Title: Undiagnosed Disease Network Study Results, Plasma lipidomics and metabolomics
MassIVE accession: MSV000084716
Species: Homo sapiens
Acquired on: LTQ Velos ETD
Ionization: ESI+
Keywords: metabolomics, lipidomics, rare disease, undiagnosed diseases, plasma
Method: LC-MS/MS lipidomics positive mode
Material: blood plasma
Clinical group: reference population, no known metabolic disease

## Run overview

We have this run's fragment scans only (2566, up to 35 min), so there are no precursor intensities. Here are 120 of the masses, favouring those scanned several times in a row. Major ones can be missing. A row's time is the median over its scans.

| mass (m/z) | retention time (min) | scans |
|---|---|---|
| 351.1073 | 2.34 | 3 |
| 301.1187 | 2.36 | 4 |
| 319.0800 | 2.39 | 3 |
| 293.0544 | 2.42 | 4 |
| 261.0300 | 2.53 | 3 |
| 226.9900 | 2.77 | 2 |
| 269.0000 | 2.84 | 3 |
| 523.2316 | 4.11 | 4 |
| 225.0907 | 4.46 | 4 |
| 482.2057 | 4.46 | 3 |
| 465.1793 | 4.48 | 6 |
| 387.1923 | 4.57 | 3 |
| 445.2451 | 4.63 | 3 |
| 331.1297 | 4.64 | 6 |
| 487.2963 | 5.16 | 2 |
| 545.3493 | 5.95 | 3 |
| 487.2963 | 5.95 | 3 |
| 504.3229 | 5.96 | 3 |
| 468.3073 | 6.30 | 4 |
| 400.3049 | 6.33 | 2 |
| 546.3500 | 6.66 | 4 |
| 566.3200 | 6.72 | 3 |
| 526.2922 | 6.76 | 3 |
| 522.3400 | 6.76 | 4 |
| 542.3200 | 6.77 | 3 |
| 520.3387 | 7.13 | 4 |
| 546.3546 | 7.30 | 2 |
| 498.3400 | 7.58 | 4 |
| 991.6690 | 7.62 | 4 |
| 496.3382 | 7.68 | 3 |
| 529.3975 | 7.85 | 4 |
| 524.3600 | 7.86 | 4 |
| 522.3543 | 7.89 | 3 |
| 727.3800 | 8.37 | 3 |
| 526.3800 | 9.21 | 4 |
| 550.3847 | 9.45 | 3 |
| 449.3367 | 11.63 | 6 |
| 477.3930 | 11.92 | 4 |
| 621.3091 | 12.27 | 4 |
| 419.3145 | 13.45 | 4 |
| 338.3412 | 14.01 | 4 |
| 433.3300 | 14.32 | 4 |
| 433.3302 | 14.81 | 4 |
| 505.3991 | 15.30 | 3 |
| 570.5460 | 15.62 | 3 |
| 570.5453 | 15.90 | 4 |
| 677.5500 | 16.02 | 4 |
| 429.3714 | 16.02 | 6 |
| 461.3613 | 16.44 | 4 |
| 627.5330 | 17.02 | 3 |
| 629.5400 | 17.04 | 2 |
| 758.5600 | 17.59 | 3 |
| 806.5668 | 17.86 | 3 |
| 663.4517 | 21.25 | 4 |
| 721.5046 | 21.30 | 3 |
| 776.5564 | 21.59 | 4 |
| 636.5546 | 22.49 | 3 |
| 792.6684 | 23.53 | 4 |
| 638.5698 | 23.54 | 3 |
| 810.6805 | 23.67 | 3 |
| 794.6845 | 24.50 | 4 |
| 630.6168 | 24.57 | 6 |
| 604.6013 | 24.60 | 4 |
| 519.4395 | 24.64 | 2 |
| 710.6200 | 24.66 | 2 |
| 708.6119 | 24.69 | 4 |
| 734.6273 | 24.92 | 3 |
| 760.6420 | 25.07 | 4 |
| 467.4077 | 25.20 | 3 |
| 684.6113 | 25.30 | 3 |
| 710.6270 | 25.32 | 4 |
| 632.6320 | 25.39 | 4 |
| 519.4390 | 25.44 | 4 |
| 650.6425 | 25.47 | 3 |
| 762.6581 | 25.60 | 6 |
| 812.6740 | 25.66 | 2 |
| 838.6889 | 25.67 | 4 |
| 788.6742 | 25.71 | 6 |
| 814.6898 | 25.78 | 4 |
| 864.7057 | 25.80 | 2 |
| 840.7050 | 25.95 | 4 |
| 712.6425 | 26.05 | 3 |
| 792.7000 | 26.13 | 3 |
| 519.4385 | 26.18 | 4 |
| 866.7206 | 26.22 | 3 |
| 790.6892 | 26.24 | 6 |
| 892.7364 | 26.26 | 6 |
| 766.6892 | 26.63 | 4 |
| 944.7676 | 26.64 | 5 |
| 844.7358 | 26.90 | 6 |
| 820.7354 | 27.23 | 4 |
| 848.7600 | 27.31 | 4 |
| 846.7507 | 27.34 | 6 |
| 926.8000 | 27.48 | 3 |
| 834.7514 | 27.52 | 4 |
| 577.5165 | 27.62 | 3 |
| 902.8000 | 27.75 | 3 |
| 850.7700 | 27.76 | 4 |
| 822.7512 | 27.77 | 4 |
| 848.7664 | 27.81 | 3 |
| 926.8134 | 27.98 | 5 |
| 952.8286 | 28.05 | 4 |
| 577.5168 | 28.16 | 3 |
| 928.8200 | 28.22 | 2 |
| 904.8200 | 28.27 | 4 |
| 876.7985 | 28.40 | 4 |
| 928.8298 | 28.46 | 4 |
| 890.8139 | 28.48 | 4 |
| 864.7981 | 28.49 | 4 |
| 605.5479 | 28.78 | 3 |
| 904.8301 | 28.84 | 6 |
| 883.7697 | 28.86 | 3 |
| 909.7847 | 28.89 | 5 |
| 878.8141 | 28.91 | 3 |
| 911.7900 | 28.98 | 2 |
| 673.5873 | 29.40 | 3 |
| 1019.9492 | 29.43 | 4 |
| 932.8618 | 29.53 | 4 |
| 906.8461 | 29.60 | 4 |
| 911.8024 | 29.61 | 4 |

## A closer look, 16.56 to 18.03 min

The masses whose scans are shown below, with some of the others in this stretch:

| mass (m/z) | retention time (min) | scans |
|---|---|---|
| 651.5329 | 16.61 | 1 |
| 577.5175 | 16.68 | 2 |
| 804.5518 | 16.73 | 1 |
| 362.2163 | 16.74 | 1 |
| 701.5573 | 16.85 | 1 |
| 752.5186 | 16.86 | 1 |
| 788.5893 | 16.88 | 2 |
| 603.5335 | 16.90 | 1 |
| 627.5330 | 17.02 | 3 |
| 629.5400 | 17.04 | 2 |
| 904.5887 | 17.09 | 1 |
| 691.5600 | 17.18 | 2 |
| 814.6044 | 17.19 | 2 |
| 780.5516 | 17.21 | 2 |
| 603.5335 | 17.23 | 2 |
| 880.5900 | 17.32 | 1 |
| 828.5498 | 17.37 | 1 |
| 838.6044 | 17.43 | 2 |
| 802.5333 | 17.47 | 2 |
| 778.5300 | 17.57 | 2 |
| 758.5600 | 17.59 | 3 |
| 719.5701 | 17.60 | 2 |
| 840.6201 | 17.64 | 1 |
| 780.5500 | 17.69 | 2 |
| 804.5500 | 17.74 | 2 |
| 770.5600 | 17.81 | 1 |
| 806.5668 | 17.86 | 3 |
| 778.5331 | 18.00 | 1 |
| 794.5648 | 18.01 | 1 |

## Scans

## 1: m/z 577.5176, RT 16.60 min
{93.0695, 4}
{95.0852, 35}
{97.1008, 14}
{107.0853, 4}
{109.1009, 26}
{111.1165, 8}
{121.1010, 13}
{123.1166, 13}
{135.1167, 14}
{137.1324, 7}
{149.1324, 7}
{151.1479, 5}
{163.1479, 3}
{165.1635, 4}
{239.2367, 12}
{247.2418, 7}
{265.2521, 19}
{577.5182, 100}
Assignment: Composition C37H69O4+; not identified further. Estimated probability 1.00. Class: Glycerolipids.
Peak assignments: m/z 577.5182 C37H69O4+ (precursor); m/z 265.2521 C18H33O+; m/z 247.2418 C18H31+; m/z 239.2367 C16H31O+; m/z 165.1635 C12H21+; m/z 163.1479 C12H19+; m/z 151.1479 C11H19+; m/z 149.1324 C11H17+; m/z 137.1324 C10H17+; m/z 135.1167 C10H15+; m/z 123.1166 C9H15+; m/z 121.1010 C9H13+; m/z 111.1165 C8H15+; m/z 109.1009 C8H13+; m/z 107.0853 C8H11+; m/z 97.1008 C7H13+; m/z 95.0852 C7H11+; m/z 93.0695 C7H9+

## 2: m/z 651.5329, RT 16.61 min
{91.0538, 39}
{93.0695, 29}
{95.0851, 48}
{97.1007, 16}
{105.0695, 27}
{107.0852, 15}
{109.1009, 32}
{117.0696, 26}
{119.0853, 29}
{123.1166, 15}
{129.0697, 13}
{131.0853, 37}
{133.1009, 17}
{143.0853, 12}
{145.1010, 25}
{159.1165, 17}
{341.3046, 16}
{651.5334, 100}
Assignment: Likely formula C43H72O5 ([M+H-H2O]+, ion C43H71O4+). Estimated probability 0.95. Class: Glycerolipids.
Peak assignments: m/z 651.5334 C43H71O4+ (precursor); m/z 341.3046 C21H41O3+; m/z 159.1165 C12H15+; m/z 145.1010 C11H13+; m/z 143.0853 C11H11+; m/z 133.1009 C10H13+; m/z 131.0853 C10H11+; m/z 129.0697 C10H9+; m/z 123.1166 C9H15+; m/z 119.0853 C9H11+; m/z 117.0696 C9H9+; m/z 109.1009 C8H13+; m/z 107.0852 C8H11+; m/z 105.0695 C8H9+; m/z 97.1007 C7H13+; m/z 95.0851 C7H11+; m/z 93.0695 C7H9+; m/z 91.0538 C7H7+

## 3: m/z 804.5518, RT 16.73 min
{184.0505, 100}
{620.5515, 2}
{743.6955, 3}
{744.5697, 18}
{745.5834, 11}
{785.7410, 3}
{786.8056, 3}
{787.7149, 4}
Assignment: Ion formula probably C46H79NO8P+. A better scan would help confirm this.

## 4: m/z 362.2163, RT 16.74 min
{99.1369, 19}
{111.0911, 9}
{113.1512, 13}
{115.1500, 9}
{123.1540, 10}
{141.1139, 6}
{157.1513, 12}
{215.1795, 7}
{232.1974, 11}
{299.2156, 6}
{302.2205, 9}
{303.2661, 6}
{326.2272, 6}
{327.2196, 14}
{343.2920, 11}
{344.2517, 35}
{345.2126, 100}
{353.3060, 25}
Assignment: Composition C17H32NO7+; not identified further. A better scan would help confirm this.

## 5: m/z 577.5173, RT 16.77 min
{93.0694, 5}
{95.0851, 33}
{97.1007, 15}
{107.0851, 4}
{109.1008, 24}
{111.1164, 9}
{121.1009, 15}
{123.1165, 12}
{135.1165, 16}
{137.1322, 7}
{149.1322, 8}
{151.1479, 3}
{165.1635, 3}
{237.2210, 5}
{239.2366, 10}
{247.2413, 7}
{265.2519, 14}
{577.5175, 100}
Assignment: Composition C37H69O4+; not identified further. Estimated probability 1.00. Class: Glycerolipids.
Peak assignments: m/z 577.5175 C37H69O4+ (precursor); m/z 265.2519 C18H33O+; m/z 247.2413 C18H31+; m/z 239.2366 C16H31O+; m/z 237.2210 C16H29O+; m/z 165.1635 C12H21+; m/z 151.1479 C11H19+; m/z 149.1322 C11H17+; m/z 137.1322 C10H17+; m/z 135.1165 C10H15+; m/z 123.1165 C9H15+; m/z 121.1009 C9H13+; m/z 111.1164 C8H15+; m/z 109.1008 C8H13+; m/z 107.0851 C8H11+; m/z 97.1007 C7H13+; m/z 95.0851 C7H11+; m/z 93.0694 C7H9+

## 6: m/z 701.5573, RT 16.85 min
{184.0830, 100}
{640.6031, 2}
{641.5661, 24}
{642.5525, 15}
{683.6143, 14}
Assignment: Probably SM 34:2;O2, C39H77N2O6P, as [M+H]+. Estimated probability 0.85.
Peak assignments: m/z 184.0830 C8H12N2O3+•

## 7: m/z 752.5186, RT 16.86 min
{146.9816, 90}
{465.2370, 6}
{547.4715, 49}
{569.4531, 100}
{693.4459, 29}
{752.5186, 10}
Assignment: Likely formula C40H76NO8P ([M+Na]+, ion C40H76NNaO8P+). Estimated probability 0.99. Class: Glycerophospholipids.
Peak assignments: m/z 752.5186 C40H76NNaO8P+ (precursor); m/z 693.4459 C37H67NaO8P+ (loss of C3H9N); m/z 547.4715 C35H63O4+; m/z 465.2370 C23H39NaO6P+; m/z 146.9816 C2H5NaO4P+

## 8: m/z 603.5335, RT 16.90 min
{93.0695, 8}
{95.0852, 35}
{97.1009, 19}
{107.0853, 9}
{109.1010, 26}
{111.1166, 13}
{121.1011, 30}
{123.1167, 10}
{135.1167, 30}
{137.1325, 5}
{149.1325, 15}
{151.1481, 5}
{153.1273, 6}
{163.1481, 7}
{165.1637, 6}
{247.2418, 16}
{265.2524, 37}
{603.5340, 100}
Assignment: Likely formula C39H72O5 ([M+H-H2O]+, ion C39H71O4+). Estimated probability 0.96. Class: Glycerolipids.
Peak assignments: m/z 603.5340 C39H71O4+ (precursor); m/z 265.2524 C18H33O+; m/z 247.2418 C18H31+; m/z 165.1637 C12H21+; m/z 163.1481 C12H19+; m/z 153.1273 C10H17O+; m/z 151.1481 C11H19+; m/z 149.1325 C11H17+; m/z 137.1325 C10H17+; m/z 135.1167 C10H15+; m/z 123.1167 C9H15+; m/z 121.1011 C9H13+; m/z 111.1166 C8H15+; m/z 109.1010 C8H13+; m/z 107.0853 C8H11+; m/z 97.1009 C7H13+; m/z 95.0852 C7H11+; m/z 93.0695 C7H9+

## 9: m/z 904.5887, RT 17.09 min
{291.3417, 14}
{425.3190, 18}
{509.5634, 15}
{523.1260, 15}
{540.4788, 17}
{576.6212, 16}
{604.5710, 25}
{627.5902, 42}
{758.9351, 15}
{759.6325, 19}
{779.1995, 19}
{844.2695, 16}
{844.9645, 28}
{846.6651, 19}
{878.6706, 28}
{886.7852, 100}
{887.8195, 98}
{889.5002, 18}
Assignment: Ion formula probably C47H87NO13P+. Some main peaks are unassigned, so the spectrum may be mixed.

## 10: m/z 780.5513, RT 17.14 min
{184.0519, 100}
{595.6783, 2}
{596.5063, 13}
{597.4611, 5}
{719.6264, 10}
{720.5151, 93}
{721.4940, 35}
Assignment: Probably PC 36:5, C44H78NO8P, as [M+H]+.

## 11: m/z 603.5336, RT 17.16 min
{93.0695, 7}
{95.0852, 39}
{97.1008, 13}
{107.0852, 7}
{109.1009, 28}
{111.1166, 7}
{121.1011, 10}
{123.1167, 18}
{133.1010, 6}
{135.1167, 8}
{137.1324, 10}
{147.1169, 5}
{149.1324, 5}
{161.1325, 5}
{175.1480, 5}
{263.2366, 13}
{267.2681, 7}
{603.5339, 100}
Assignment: Likely formula C39H72O5 ([M+H-H2O]+, ion C39H71O4+). Estimated probability 0.92. Class: Glycerolipids.
Peak assignments: m/z 603.5339 C39H71O4+ (precursor); m/z 267.2681 C18H35O+; m/z 263.2366 C18H31O+; m/z 175.1480 C13H19+; m/z 161.1325 C12H17+; m/z 149.1324 C11H17+; m/z 147.1169 C11H15+; m/z 137.1324 C10H17+; m/z 135.1167 C10H15+; m/z 133.1010 C10H13+; m/z 123.1167 C9H15+; m/z 121.1011 C9H13+; m/z 111.1166 C8H15+; m/z 109.1009 C8H13+; m/z 107.0852 C8H11+; m/z 97.1008 C7H13+; m/z 95.0852 C7H11+; m/z 93.0695 C7H9+

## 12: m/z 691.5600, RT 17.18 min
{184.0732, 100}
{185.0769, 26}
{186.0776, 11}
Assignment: Reads as inorganic or metal-containing ion. A better scan would help confirm this. Estimated probability 0.74.

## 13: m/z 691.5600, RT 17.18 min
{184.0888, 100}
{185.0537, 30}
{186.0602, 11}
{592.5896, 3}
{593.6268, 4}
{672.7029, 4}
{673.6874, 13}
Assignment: Reads as inorganic or metal-containing ion. A better scan would help confirm this. Estimated probability 0.74.

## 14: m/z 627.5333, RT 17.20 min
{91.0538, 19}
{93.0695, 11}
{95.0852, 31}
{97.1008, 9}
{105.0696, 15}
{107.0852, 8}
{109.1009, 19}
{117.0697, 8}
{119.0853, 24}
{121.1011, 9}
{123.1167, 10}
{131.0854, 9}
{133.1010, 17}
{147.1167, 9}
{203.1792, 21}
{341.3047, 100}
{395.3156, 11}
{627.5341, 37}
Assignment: Ion formula probably C41H71O4+.
Peak assignments: m/z 627.5341 C41H71O4+ (precursor); m/z 395.3156 C24H43O4+; m/z 341.3047 C21H41O3+; m/z 203.1792 C15H23+; m/z 147.1167 C11H15+; m/z 133.1010 C10H13+; m/z 131.0854 C10H11+; m/z 123.1167 C9H15+; m/z 121.1011 C9H13+; m/z 119.0853 C9H11+; m/z 117.0697 C9H9+; m/z 109.1009 C8H13+; m/z 107.0852 C8H11+; m/z 105.0696 C8H9+; m/z 97.1008 C7H13+; m/z 95.0852 C7H11+; m/z 93.0695 C7H9+; m/z 91.0538 C7H7+

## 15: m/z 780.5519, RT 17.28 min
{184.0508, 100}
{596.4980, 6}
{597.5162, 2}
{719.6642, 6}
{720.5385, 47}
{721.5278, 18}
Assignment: Ion formula probably C44H79NO8P+. Estimated probability 0.82.
Peak assignments: m/z 596.4980 C32H71NO6P+; m/z 184.0508 C12H8O2+•

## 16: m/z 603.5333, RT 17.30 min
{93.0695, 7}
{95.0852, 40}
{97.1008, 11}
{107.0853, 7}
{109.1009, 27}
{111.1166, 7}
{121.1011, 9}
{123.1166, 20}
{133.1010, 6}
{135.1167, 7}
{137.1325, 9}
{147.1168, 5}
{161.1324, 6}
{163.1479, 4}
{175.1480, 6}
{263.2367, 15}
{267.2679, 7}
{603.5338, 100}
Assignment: Likely formula C39H72O5 ([M+H-H2O]+, ion C39H71O4+). Estimated probability 0.92. Class: Glycerolipids.
Peak assignments: m/z 603.5338 C39H71O4+ (precursor); m/z 267.2679 C18H35O+; m/z 263.2367 C18H31O+; m/z 175.1480 C13H19+; m/z 163.1479 C12H19+; m/z 161.1324 C12H17+; m/z 147.1168 C11H15+; m/z 137.1325 C10H17+; m/z 135.1167 C10H15+; m/z 133.1010 C10H13+; m/z 123.1166 C9H15+; m/z 121.1011 C9H13+; m/z 111.1166 C8H15+; m/z 109.1009 C8H13+; m/z 107.0853 C8H11+; m/z 97.1008 C7H13+; m/z 95.0852 C7H11+; m/z 93.0695 C7H9+

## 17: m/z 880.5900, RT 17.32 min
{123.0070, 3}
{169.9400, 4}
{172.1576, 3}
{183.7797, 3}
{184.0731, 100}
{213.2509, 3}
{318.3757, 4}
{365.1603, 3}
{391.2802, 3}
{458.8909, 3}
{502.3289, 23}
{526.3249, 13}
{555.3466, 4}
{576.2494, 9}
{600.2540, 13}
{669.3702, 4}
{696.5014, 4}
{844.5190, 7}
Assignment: Ion formula probably C45H87NO13P+. A better scan would help confirm this. Estimated probability 0.68.
Peak assignments: m/z 502.3289 C26H49NO6P+; m/z 184.0731 C5H15NO4P+

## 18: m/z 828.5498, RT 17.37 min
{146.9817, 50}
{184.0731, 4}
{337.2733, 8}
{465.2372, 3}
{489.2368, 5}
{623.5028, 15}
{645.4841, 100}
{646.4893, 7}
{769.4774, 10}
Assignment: Likely formula C46H80NO8P ([M+Na]+, ion C46H80NNaO8P+). Estimated probability 0.99. Class: Glycerophospholipids.
Peak assignments: m/z 769.4774 C43H71NaO8P+ (loss of C3H9N); m/z 623.5028 C41H67O4+; m/z 489.2368 C25H39NaO6P+; m/z 337.2733 C21H37O3+; m/z 146.9817 C2H5NaO4P+

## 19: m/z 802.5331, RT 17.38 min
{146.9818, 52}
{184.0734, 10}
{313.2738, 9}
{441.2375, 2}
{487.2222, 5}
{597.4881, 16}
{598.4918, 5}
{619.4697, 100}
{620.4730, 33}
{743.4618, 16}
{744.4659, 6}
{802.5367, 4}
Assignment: Likely formula C44H78NO8P ([M+Na]+, ion C44H78NNaO8P+). Estimated probability 0.97. Class: Glycerophospholipids.
Peak assignments: m/z 802.5367 C44H78NNaO8P+ (precursor); m/z 743.4618 C41H69NaO8P+ (loss of C3H9N); m/z 597.4881 C39H65O4+; m/z 487.2222 C25H37NaO6P+; m/z 313.2738 C19H37O3+; m/z 146.9818 C2H5NaO4P+

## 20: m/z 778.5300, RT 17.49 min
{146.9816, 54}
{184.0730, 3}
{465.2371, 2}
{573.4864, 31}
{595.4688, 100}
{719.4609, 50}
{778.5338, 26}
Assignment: Ion formula probably C42H78NNaO8P+. Estimated probability 0.51. Class: Glycerophospholipids.
Peak assignments: m/z 778.5338 C42H78NNaO8P+ (precursor); m/z 719.4609 C39H69NaO8P+ (loss of C3H9N); m/z 146.9816 C2H5NaO4P+

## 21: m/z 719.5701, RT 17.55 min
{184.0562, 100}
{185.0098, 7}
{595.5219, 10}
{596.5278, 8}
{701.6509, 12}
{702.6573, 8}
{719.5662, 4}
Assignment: Ion formula probably C39H80N2O7P+. A better scan would help confirm this.

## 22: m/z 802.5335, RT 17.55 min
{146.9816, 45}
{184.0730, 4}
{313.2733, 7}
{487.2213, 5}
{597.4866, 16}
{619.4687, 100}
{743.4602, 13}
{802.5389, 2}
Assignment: Likely formula C44H78NO8P ([M+Na]+, ion C44H78NNaO8P+). Estimated probability 0.99. Class: Glycerophospholipids.
Peak assignments: m/z 802.5389 C44H78NNaO8P+ (precursor); m/z 743.4602 C41H69NaO8P+ (loss of C3H9N); m/z 597.4866 C39H65O4+; m/z 487.2213 C25H37NaO6P+; m/z 313.2733 C19H37O3+; m/z 146.9816 C2H5NaO4P+

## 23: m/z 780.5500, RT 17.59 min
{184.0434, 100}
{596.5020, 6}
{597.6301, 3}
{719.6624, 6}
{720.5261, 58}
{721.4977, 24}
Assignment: Composition C44H79NO8P+; not identified further. Estimated probability 0.95. Class: Glycerophospholipids.

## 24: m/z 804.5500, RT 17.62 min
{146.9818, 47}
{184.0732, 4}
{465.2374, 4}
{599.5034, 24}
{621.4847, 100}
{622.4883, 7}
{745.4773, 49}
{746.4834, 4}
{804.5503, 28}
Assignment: Likely formula C44H80NO8P ([M+Na]+, ion C44H80NNaO8P+). Estimated probability 0.94. Class: Glycerophospholipids.
Peak assignments: m/z 804.5503 C44H80NNaO8P+ (precursor); m/z 745.4773 C41H71NaO8P+ (loss of C3H9N); m/z 599.5034 C39H67O4+; m/z 146.9818 C2H5NaO4P+

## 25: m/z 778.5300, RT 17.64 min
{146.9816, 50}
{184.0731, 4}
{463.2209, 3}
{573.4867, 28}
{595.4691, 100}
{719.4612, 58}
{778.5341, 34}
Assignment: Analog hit: PC 34:1 | [M+Na]+ | delta -4.0313 | -H4. Likely C42H78NO8P, observed as [M+Na]+. Likely change: four fewer hydrogens (two more double bonds or rings).
Peak assignments: m/z 778.5341 C42H78NNaO8P+ (precursor); m/z 463.2209 C23H37NaO6P+; m/z 146.9816 C2H5NaO4P+

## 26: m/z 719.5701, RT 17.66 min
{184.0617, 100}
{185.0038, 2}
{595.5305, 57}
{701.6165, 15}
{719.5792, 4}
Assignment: Ion formula probably C39H80N2O7P+. A better scan would help confirm this.

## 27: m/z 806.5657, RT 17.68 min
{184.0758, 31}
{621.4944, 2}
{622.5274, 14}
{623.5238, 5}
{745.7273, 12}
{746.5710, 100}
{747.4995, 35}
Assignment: Composition C46H81NO8P+; not identified further.

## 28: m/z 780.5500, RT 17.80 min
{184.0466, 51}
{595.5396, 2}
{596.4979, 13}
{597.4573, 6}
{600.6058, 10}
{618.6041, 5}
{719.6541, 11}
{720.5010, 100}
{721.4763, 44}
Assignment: Ion formula probably C44H79NO8P+. A better scan would help confirm this.

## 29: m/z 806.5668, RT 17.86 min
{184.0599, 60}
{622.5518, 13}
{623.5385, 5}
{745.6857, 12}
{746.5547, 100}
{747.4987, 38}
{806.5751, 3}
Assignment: Ion formula probably C46H81NO8P+. A better scan would help confirm this.

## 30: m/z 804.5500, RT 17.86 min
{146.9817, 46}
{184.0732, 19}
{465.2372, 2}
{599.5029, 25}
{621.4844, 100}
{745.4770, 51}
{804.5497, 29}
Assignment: Likely formula C44H80NO8P ([M+Na]+, ion C44H80NNaO8P+). Estimated probability 0.94. Class: Glycerophospholipids.
Peak assignments: m/z 804.5497 C44H80NNaO8P+ (precursor); m/z 745.4770 C41H71NaO8P+ (loss of C3H9N); m/z 599.5029 C39H67O4+; m/z 146.9817 C2H5NaO4P+

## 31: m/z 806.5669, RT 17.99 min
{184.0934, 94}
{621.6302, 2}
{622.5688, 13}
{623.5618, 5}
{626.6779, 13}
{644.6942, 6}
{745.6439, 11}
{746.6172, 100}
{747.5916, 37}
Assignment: Ion formula probably C46H81NO8P+. A better scan would help confirm this. Some main peaks are unassigned, so the spectrum may be mixed.

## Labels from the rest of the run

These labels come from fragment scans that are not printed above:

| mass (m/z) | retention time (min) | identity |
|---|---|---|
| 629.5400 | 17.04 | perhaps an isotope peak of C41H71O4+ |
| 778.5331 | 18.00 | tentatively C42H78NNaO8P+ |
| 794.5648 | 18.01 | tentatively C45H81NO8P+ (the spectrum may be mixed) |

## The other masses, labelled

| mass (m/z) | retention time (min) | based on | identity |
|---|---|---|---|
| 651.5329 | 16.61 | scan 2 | probably C43H72O5 [M+H-H2O]+ |
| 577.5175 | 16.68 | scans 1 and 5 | C37H69O4+ |
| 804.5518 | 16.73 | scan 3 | tentatively C46H79NO8P+ |
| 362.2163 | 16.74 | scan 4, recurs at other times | probably C17H32NO7+ (perhaps background, or a peak's tail) |
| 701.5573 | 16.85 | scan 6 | likely SM 34:2;O2, C39H77N2O6P [M+H]+ |
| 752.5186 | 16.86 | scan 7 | probably C40H76NO8P [M+Na]+ |
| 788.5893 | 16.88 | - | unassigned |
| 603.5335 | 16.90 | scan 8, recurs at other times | probably C39H72O5 [M+H-H2O]+ (perhaps background, or a peak's tail) |
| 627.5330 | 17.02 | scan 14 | tentatively C41H71O4+ |
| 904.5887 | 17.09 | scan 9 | tentatively C47H87NO13P+ (the spectrum may be mixed) |
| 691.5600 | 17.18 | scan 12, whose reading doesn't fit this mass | unassigned |
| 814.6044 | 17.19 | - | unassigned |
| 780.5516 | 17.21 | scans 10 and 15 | likely PC 36:5, C44H78NO8P [M+H]+ |
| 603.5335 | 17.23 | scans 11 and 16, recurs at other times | probably C39H72O5 [M+H-H2O]+ (perhaps background, or a peak's tail) |
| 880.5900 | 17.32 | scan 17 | tentatively C45H87NO13P+ |
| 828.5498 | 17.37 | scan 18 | probably C46H80NO8P [M+Na]+ |
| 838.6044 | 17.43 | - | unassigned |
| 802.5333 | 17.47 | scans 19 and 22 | probably C44H78NO8P [M+Na]+ |
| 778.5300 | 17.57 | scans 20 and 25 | probably C42H78NO8P [M+Na]+ |
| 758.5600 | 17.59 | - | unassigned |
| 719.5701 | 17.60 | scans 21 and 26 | tentatively C39H80N2O7P+ |
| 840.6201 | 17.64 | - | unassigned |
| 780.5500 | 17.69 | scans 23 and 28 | C44H79NO8P+ |
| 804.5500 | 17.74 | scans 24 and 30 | probably C44H80NO8P [M+Na]+ |
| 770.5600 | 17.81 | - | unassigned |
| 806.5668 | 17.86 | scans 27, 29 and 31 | probably C46H81NO8P+ |